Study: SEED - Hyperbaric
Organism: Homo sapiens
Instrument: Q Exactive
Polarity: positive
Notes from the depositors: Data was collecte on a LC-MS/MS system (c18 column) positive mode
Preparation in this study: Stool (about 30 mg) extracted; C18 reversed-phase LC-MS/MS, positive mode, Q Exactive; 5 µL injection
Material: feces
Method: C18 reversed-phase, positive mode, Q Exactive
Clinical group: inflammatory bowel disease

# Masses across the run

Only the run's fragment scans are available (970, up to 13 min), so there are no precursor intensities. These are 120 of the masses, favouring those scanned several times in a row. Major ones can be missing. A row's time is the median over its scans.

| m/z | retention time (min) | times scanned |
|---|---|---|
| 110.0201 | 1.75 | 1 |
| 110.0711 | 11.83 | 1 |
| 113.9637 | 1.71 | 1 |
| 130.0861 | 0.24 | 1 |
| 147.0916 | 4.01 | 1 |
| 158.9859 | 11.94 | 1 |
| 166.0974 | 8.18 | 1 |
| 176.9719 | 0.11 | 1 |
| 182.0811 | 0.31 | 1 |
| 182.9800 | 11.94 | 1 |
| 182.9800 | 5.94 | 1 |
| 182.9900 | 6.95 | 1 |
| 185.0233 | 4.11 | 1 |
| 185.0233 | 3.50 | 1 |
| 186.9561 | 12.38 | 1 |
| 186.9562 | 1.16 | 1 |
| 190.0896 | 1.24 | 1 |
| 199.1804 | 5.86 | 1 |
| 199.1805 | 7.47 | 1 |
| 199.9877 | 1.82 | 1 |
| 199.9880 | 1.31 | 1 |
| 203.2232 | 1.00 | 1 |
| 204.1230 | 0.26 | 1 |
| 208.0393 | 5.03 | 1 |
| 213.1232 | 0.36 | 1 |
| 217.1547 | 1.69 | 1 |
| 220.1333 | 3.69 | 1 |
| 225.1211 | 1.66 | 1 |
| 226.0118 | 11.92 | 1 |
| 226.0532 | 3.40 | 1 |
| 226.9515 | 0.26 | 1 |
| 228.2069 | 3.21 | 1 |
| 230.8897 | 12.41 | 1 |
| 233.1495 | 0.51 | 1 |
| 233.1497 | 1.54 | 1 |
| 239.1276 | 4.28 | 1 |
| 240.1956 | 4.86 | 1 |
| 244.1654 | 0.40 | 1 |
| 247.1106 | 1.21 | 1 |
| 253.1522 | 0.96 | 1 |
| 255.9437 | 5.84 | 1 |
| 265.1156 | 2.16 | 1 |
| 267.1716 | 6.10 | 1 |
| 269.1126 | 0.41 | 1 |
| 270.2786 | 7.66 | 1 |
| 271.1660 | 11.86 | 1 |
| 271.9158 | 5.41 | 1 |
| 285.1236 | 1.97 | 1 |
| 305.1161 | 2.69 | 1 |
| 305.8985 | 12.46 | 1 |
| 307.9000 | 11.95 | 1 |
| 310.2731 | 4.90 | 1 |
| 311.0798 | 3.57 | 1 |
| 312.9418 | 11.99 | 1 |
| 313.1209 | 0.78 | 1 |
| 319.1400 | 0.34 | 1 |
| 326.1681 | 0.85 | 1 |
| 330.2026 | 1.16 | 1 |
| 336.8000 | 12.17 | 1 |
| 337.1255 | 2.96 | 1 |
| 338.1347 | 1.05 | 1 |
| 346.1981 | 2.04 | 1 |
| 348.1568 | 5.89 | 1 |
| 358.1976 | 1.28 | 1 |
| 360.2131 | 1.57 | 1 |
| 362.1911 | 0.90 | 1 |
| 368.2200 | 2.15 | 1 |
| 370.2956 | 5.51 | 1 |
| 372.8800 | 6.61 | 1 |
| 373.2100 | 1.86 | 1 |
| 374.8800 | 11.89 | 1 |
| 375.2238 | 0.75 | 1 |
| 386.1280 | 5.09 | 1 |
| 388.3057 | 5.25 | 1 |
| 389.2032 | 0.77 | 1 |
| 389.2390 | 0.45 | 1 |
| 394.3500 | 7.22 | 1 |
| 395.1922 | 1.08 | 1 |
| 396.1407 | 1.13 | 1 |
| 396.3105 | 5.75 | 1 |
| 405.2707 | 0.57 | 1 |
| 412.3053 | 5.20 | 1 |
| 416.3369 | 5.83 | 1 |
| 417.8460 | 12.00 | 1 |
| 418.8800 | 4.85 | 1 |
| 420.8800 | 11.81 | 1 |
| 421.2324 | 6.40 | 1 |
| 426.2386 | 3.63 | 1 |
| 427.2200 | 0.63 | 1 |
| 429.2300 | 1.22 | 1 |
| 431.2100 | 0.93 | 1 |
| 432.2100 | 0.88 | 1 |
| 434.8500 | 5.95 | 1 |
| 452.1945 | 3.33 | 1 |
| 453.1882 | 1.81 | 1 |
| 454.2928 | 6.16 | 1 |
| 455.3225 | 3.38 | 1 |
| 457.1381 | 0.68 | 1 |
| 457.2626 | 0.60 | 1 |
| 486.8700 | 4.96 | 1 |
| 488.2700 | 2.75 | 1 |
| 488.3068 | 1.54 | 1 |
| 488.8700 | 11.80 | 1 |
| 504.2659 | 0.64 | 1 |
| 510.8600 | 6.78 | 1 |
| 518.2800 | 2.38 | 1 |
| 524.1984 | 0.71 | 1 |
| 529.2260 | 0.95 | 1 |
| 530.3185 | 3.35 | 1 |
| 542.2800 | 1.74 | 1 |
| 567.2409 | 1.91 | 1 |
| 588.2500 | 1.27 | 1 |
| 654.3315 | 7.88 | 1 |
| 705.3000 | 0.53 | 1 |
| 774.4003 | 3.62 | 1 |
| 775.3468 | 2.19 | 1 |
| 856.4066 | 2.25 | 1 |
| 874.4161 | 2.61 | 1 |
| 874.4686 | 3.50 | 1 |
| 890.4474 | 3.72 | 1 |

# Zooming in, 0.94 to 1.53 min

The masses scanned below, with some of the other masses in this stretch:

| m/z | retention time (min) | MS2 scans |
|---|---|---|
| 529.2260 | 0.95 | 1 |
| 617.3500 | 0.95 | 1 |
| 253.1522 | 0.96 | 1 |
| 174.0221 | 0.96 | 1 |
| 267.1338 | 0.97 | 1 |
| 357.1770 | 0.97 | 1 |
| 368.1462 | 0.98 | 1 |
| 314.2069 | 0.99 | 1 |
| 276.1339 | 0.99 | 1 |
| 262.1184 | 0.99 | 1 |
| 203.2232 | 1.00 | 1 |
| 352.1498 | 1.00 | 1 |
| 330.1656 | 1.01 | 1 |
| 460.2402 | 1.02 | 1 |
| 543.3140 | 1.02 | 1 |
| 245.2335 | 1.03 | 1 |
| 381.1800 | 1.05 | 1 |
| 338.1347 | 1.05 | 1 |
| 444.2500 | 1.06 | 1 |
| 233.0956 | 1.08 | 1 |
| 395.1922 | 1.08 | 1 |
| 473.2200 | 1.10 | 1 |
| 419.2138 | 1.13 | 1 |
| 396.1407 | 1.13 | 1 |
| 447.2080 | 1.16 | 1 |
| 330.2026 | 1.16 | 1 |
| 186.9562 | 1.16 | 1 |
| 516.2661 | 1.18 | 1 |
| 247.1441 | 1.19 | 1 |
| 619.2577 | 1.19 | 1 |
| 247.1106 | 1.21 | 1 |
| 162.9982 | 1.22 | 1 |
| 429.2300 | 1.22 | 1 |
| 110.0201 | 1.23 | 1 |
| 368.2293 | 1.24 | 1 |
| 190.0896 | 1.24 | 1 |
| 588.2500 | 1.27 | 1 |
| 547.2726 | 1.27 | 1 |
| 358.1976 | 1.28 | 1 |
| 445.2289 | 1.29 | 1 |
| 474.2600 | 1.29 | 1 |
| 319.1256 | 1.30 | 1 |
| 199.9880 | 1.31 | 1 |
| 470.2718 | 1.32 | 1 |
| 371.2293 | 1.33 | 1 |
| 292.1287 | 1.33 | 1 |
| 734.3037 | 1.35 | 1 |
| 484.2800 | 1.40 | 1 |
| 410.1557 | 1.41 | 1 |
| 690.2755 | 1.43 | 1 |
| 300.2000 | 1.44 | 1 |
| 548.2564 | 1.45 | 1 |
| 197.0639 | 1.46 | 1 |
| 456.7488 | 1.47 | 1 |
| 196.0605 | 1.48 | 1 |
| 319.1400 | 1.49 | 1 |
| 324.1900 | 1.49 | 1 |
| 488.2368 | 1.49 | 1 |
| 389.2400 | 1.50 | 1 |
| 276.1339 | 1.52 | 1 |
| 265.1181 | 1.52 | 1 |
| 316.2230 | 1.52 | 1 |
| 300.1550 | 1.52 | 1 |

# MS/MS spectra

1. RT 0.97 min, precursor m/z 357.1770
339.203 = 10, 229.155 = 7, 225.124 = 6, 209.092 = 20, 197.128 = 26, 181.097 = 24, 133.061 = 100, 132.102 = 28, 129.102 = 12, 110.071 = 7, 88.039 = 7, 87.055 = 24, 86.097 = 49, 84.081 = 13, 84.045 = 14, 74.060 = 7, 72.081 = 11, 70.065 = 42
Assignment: Ion formula probably C15H25N4O6+. This spectrum alone may not be enough to confirm it. Confidence 0.59.

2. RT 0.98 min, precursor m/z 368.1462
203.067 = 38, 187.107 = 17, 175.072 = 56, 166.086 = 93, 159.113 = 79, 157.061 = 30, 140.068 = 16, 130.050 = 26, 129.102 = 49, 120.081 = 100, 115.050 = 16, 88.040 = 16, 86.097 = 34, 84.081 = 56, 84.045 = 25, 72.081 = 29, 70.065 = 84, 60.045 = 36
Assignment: C16H22N3O7+; most likely C16H21N3O7 as [M+H]+. No structure assigned. A better scan would help confirm this. Confidence 0.80.
Candidates for C16H21N3O7 [M+H]+, with the chance of each:
- Ser-Asp-Phe, NC(CO)C(=O)NC(CC(=O)O)C(=O)NC(Cc1ccccc1)C(=O)O, p=0.25
- other, p=0.75

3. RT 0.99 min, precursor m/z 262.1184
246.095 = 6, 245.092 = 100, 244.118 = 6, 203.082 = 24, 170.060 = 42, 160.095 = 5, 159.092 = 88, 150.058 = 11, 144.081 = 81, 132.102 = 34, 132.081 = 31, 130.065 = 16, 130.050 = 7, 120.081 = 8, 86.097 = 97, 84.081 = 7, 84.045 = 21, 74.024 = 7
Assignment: Level 3: C13H15N3O3 | [M+H]+ | Trp-gly or isomer | NC(Cc1c[nH]c2ccccc12)C(=O)NCC(=O)O. Class: Organic acids and derivatives / Carboxylic acids and derivatives.

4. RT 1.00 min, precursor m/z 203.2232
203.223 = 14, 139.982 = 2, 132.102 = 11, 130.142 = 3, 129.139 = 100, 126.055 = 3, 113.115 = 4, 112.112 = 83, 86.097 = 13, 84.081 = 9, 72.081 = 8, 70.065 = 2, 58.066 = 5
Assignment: Spermine, C10H26N4, [M+H]+, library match (level 2). SMILES N(CCCN)CCCCNCCCN. Class: Organic nitrogen compounds > Organonitrogen compounds.

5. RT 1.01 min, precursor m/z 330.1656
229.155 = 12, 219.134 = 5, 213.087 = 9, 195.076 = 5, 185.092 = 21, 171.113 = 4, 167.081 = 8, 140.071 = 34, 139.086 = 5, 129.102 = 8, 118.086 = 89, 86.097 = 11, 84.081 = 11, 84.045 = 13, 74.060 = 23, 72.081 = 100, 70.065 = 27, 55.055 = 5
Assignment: Ion formula C14H24N3O6+; adduct and structure open. Confidence 0.93.

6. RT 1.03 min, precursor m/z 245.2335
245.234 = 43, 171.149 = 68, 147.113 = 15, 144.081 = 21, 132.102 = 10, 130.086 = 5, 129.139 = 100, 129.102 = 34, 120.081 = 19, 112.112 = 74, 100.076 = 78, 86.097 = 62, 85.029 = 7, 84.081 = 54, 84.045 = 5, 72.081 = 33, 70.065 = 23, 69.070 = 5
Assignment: [M+H]+ of C12H28N4O. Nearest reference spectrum N1-acetylspermine, CC(O)=NCCCNCCCCNCCCN; the fit is partial, so an isomer is as likely. Compound class: Organic acids and derivatives / Carboxylic acids and derivatives.

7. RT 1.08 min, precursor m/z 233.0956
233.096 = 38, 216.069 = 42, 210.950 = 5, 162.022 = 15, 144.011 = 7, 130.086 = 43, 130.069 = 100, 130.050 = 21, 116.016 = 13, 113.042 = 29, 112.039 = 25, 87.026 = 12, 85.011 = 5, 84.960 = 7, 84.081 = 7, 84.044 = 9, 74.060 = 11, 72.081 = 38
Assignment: C9H17N2O3S+; most likely C9H16N2O3S as [M+H]+. No structure assigned. Confidence 0.97. Class: Carboxylic acids and derivatives.
Candidates for C9H16N2O3S [M+H]+, with the chance of each:
- CCCC1NC(C(=O)NCC(=O)O)CS1 (in silico), p=0.12
- CC(C)C1NC(C(=O)NCC(=O)O)CS1 (in silico), p=0.05
- other, p=0.83

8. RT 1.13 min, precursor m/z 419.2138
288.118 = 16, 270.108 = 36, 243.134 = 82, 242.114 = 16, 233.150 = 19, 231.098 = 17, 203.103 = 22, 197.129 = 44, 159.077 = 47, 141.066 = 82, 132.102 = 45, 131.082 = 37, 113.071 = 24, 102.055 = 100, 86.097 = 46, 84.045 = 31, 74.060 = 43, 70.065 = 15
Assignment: Fragments: 243.134 C11H19N2O4+, 159.077 C6H11N2O3+, 141.066 C6H9N2O2+, 132.102 C6H14NO2+, 102.055 C4H8NO2+, 86.097 C5H12N+. C17H31N4O8+; most likely C17H30N4O8 as [M+H]+. No structure assigned. Confidence 0.98.

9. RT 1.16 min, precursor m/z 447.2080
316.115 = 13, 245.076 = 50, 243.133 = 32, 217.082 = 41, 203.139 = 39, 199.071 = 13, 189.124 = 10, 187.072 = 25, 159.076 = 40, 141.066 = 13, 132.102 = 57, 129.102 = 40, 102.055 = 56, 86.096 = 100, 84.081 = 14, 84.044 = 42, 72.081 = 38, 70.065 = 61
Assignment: C18H31N4O9+; most likely C18H30N4O9 as [M+H]+. No structure assigned. Confidence 0.98. Class: Polypeptides.

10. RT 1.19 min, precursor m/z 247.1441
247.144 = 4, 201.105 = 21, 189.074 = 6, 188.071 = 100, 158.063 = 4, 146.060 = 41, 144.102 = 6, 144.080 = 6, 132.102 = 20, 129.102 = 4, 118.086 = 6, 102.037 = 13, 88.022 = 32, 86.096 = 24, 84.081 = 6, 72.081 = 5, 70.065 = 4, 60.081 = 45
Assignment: The precursor loses C3H9N (trimethylamine) to 188.071. Diagnostic: 60.081 protonated trimethylamine. [M+H]+ of C14H18N2O2. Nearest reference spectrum Hypaphorine, C[N+](C)(C)C(Cc1c[nH]c2ccccc12)C(=O)[O-]; the fit is partial, so an isomer is as likely. (Organic acids and derivatives > Carboxylic acids and derivatives)

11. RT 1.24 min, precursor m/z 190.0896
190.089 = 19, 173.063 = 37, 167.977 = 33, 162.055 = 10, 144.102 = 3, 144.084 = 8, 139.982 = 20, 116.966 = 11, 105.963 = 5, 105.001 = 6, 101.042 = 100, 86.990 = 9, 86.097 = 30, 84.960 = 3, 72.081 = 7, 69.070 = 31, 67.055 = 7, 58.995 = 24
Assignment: C8H16NO2S+; most likely C8H15NO2S as [M+H]+. No structure assigned. Confidence 0.99. Class: Carboxylic acids and derivatives.
Candidates for C8H15NO2S [M+H]+, with the chance of each:
- 2-(2-methylpropyl)-1,3-thiazolidine-4-carboxylic acid, CC(C)CC1NC(C(=O)O)CS1, p=0.10
- 2-butan-2-yl-1,3-thiazolidine-4-carboxylic acid, CCC(C)C1NC(C(=O)O)CS1, p=0.10
- 2-butyl-1,3-thiazolidine-4-carboxylic acid, CCCCC1NC(C(=O)O)CS1, p=0.07
- 2-(tert-butyl)-1,3-thiazolane-4-carboxylic acid, CC(C)(C)C1NC(C(=O)O)CS1, p=0.04
- 2,2-diethyl-1,3-thiazolidine-4-carboxylic acid, CCC1(CC)NC(C(=O)O)CS1, p=0.03
- other, p=0.66

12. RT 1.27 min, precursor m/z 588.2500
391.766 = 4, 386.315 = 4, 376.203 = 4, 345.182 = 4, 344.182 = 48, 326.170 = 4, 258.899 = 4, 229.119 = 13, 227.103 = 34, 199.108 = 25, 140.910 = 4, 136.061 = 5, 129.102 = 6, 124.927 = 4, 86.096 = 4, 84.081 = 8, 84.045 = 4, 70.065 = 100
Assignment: C24H38N5O12+; most likely C24H37N5O12 as [M+H]+. No structure assigned. Confidence 0.98. Class: Polypeptides.
Candidates for C24H37N5O12 [M+H]+, with the chance of each:
- CC(C)C(NC(=O)C(CCC(=O)O)NC(=O)C1CCCN1C(=O)C(CC(=O)O)NC(=O)C(N)CCC(=O)O)C(=O)O (in silico), p=0.17
- other, p=0.83

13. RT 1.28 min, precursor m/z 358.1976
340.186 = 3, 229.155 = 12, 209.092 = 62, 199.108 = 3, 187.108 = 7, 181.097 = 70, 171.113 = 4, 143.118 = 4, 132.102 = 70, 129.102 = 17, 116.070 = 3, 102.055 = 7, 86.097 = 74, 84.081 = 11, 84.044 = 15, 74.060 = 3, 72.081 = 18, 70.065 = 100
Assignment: C16H28N3O6+; most likely C16H27N3O6 as [M+H]+. No structure assigned. Confidence 0.97. Class: Carboxylic acids and derivatives.
Candidates for C16H27N3O6 [M+H]+, with the chance of each:
- Pro-Glu-Ile, CCC(C)C(NC(=O)C(CCC(=O)O)NC(=O)C1CCCN1)C(=O)O, p=0.12
- Glu-Ile-Pro, CCC(C)C(NC(=O)C(N)CCC(=O)O)C(=O)N1CCCC1C(=O)O, p=0.03
- other, p=0.85

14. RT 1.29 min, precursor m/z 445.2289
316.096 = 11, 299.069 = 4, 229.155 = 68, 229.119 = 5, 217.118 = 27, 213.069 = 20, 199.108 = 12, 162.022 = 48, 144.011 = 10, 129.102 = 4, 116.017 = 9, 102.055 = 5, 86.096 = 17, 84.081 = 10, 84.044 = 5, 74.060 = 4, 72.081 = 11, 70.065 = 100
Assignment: C19H33N4O8+; most likely C19H32N4O8 as [M+H]+. No structure assigned. Confidence 0.88.

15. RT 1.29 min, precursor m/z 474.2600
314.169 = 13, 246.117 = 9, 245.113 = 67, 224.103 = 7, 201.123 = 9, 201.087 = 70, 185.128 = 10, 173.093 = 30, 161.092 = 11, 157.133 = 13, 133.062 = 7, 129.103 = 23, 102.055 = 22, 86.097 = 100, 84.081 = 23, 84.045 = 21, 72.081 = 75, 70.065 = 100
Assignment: [M+H]+ of C25H35N3O6; best candidate, uncertain: CC(C)N(CC(O)COc1ccc(CC(N)=O)cc1)CC(O)COc1ccc(CC(N)=O)cc1. Confidence 0.50.

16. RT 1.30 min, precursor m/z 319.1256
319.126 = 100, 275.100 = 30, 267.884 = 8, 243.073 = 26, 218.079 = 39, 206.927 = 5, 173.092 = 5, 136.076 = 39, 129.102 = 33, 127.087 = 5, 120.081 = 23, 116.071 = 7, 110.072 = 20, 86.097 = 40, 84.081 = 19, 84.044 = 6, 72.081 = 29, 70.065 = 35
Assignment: Small ions: 136.076 C8H10NO+, 129.102 C6H13N2O+, 86.097 C5H12N+, 72.081 C4H10N+, 70.065 C4H8N+. Commonly read as 136.076 (tyrosine immonium), 86.097 (leucine or isoleucine immonium), 70.065 (proline immonium), though other structures fit. Formula: undetermined. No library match.

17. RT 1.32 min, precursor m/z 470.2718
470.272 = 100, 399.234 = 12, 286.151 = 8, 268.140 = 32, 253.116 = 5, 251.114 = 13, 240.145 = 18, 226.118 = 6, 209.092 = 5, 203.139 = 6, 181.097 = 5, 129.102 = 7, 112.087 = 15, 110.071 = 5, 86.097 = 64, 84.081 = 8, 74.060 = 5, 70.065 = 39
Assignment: Assigned product ions: 268.140 C11H18N5O3+, 112.087 C5H10N3+, 86.097 C5H12N+, 70.065 C4H8N+. C20H36N7O6+; most likely C20H35N7O6 as [M+H]+. No structure assigned. Confidence 0.74. Class: Polypeptides.

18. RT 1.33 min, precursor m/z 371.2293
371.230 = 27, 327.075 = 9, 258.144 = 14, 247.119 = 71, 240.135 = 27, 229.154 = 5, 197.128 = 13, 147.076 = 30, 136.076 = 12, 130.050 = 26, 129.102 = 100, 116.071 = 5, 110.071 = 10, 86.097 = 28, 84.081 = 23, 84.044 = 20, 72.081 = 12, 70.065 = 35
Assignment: Ion formula C17H31N4O5+; adduct and structure open. Confidence 0.97.

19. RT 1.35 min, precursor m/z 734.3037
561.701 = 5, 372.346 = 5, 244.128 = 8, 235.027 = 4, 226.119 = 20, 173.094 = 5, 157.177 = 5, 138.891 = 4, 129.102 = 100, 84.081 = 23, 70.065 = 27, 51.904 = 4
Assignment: Assigned ions: 129.102 C6H13N2O+, 84.081 C5H10N+, 70.065 C4H8N+. C29H48N7O13S+; most likely C29H47N7O13S as [M+H]+. No structure assigned. Confidence 0.90. Class: Polypeptides.
Candidates for C29H47N7O13S [M+H]+, with the chance of each:
- CSCCC(NC(=O)C(CC(=O)O)NC(=O)C1CCCN1C(=O)C(CCC(=O)O)NC(=O)C(CCCCN)NC(=O)C(N)CC(=O)O)C(=O)O (in silico), p=0.10
- CSCCC(NC(=O)C(CC(=O)O)NC(=O)C1CCCN1C(=O)C(CCC(=O)O)NC(=O)C(CC(=O)O)NC(=O)C(N)CCCCN)C(=O)O (in silico), p=0.04
- other, p=0.86

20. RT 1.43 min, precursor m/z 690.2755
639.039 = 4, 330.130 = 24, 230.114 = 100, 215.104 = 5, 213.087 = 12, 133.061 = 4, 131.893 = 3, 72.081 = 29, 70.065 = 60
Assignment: C27H44N7O12S+; most likely C27H43N7O12S as [M+H]+. No structure assigned. Confidence 0.97.

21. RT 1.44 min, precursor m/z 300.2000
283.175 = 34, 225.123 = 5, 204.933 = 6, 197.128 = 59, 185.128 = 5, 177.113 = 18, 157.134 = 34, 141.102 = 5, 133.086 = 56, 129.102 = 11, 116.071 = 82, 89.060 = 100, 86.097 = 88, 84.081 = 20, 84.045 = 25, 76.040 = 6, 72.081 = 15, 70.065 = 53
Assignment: Peaks explained: 283.175 C12H27O7+, 133.086 C6H13O3+, 89.060 C4H9O2+. Ion formula C12H30NO7+; adduct and structure open. Confidence 1.00.

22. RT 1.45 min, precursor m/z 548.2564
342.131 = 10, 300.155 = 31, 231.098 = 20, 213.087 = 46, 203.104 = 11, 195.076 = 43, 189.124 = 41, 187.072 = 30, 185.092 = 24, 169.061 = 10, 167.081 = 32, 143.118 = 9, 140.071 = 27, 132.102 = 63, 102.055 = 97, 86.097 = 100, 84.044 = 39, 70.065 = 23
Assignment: Small ions: 167.081 C8H11N2O2+, 132.102 C6H14NO2+, 102.055 C4H8NO2+, 86.097 C5H12N+, 84.044 C4H6NO+. Commonly read as 86.097 (leucine or isoleucine immonium), 84.044 (glutamate or glutamine fragment), though other structures fit. Candidate ion formulas, none certain: C22H38N5O11+, score 0.10. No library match.

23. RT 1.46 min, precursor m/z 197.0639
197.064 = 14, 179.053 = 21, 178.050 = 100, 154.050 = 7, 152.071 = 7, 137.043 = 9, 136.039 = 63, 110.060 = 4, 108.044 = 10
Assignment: C9H10NO4+; most likely C9H9NO4 as [M+H]+. No structure assigned. The selected precursor is its M+1 isotope peak. Confidence 0.93.

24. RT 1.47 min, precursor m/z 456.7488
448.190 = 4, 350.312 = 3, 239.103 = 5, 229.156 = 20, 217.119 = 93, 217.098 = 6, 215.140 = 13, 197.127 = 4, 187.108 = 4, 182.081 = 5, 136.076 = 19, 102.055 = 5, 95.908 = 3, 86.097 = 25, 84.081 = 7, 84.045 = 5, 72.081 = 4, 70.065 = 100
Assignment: Small ions: 136.076 C8H10NO+, 102.055 C4H8NO2+, 86.097 C5H12N+, 84.081 C5H10N+, 70.065 C4H8N+. Commonly read as 136.076 (tyrosine immonium), 86.097 (leucine or isoleucine immonium), 70.065 (proline immonium), though other structures fit. Formula: undetermined. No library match.

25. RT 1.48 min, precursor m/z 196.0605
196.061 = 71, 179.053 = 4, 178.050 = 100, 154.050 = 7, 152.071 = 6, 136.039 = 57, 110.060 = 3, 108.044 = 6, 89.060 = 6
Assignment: C9H10NO4+; most likely C9H9NO4 as [M+H]+. No structure assigned. Confidence 0.97.

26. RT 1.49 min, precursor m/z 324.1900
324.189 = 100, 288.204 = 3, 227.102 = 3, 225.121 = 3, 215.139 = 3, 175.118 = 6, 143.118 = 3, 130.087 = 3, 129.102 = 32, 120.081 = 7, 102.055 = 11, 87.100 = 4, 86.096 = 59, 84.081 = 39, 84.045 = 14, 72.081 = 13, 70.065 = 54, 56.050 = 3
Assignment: Ion formula probably C14H27N3NaO4+. Confidence 0.57.

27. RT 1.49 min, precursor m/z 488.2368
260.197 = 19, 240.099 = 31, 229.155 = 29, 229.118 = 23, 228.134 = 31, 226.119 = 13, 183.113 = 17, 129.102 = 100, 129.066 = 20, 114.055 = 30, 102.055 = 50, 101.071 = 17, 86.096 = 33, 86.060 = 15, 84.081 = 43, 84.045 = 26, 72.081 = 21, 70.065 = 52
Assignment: Small ions: 129.102 C6H13N2O+, 102.055 C4H8NO2+, 86.096 C5H12N+, 84.081 C5H10N+, 70.065 C4H8N+. Commonly read as 86.096 (leucine or isoleucine immonium), 84.081 (lysine or pipecolate immonium), 70.065 (proline immonium), though other structures fit. Candidate ion formulas, none certain: C23H35N3NaO7+, score 0.20. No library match.

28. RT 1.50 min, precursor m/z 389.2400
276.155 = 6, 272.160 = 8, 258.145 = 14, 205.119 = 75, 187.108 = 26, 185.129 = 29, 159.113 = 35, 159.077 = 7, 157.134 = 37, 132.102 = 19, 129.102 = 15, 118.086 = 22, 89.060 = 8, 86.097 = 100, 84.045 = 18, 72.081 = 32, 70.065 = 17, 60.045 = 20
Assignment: C17H33N4O6+; most likely C17H32N4O6 as [M+H]+. No structure assigned. Confidence 0.87. Class: Polypeptides.

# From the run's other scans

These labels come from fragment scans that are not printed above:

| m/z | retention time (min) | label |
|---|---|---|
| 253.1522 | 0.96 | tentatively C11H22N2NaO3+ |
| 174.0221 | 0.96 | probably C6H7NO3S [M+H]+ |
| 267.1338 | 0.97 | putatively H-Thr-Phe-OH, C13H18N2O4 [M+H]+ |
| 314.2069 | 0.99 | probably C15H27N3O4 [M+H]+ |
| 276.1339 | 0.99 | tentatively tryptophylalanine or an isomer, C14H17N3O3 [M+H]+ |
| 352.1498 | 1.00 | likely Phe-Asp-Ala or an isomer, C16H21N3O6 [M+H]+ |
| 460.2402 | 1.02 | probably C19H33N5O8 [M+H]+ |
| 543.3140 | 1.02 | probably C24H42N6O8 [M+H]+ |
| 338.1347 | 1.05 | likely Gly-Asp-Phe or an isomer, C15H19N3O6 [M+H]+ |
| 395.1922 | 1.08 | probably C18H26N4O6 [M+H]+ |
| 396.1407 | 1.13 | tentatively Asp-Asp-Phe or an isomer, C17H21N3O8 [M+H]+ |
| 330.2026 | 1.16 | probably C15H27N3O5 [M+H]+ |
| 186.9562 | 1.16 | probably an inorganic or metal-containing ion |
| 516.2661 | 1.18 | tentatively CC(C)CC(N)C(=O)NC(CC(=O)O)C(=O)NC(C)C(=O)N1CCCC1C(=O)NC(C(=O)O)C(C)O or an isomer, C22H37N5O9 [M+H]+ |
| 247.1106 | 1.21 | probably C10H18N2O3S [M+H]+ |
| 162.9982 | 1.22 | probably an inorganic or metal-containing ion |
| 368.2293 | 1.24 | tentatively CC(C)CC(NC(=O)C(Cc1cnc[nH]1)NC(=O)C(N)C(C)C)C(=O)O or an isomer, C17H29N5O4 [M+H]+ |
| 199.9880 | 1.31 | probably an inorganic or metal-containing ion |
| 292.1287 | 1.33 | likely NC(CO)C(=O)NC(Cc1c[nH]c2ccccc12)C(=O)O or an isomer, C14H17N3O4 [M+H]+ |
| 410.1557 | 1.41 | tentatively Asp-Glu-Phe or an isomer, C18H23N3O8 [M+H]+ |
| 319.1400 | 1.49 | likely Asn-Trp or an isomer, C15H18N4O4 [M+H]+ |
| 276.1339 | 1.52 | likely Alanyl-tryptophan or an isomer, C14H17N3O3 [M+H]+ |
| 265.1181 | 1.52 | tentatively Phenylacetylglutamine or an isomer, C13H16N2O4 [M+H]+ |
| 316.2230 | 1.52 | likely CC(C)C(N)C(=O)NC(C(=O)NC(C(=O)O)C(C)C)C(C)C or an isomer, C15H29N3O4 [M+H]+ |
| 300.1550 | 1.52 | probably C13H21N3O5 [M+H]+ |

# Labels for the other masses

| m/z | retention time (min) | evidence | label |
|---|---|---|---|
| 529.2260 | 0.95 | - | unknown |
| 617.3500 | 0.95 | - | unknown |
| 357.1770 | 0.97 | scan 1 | tentatively C15H25N4O6+ |
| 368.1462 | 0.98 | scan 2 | probably C16H21N3O7 [M+H]+ |
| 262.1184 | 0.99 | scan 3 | tentatively Trp-gly or an isomer, C13H15N3O3 [M+H]+ |
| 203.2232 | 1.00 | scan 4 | putatively Spermine, C10H26N4 [M+H]+ |
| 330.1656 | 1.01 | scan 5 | C14H24N3O6+ |
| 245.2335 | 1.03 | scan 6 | tentatively N1-acetylspermine or an isomer, C12H28N4O [M+H]+ |
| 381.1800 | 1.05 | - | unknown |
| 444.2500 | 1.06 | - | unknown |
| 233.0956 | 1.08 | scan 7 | probably C9H16N2O3S [M+H]+ |
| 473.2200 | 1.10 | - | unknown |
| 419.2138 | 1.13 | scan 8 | probably C17H30N4O8 [M+H]+ |
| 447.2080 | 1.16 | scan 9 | probably C18H30N4O9 [M+H]+ |
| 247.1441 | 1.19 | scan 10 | tentatively Hypaphorine or an isomer, C14H18N2O2 [M+H]+ |
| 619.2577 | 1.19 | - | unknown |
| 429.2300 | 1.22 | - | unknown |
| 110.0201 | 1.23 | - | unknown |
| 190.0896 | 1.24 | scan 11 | probably C8H15NO2S [M+H]+ |
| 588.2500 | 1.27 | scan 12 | probably C24H37N5O12 [M+H]+ |
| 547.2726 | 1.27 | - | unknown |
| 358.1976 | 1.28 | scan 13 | probably C16H27N3O6 [M+H]+ |
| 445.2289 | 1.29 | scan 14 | probably C19H32N4O8 [M+H]+ |
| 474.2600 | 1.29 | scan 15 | tentatively CC(C)N(CC(O)COc1ccc(CC(N)=O)cc1)CC(O)COc1ccc(CC(N)=O)cc1, C25H35N3O6 [M+H]+ |
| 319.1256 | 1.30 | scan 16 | unknown |
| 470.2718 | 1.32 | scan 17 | probably C20H35N7O6 [M+H]+ |
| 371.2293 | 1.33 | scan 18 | C17H31N4O5+ |
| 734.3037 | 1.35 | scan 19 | probably C29H47N7O13S [M+H]+ |
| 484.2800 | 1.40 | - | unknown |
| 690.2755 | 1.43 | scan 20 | probably C27H43N7O12S [M+H]+ |
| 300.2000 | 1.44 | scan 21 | C12H30NO7+ |
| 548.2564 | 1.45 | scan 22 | unknown |
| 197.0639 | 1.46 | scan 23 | perhaps an isotope peak of C9H10NO4+ |
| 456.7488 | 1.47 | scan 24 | unknown |
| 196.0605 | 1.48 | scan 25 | probably C9H9NO4 [M+H]+ |
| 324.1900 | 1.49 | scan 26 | tentatively C14H27N3NaO4+ |
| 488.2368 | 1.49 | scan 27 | unknown |
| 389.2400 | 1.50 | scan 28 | probably C17H32N4O6 [M+H]+ |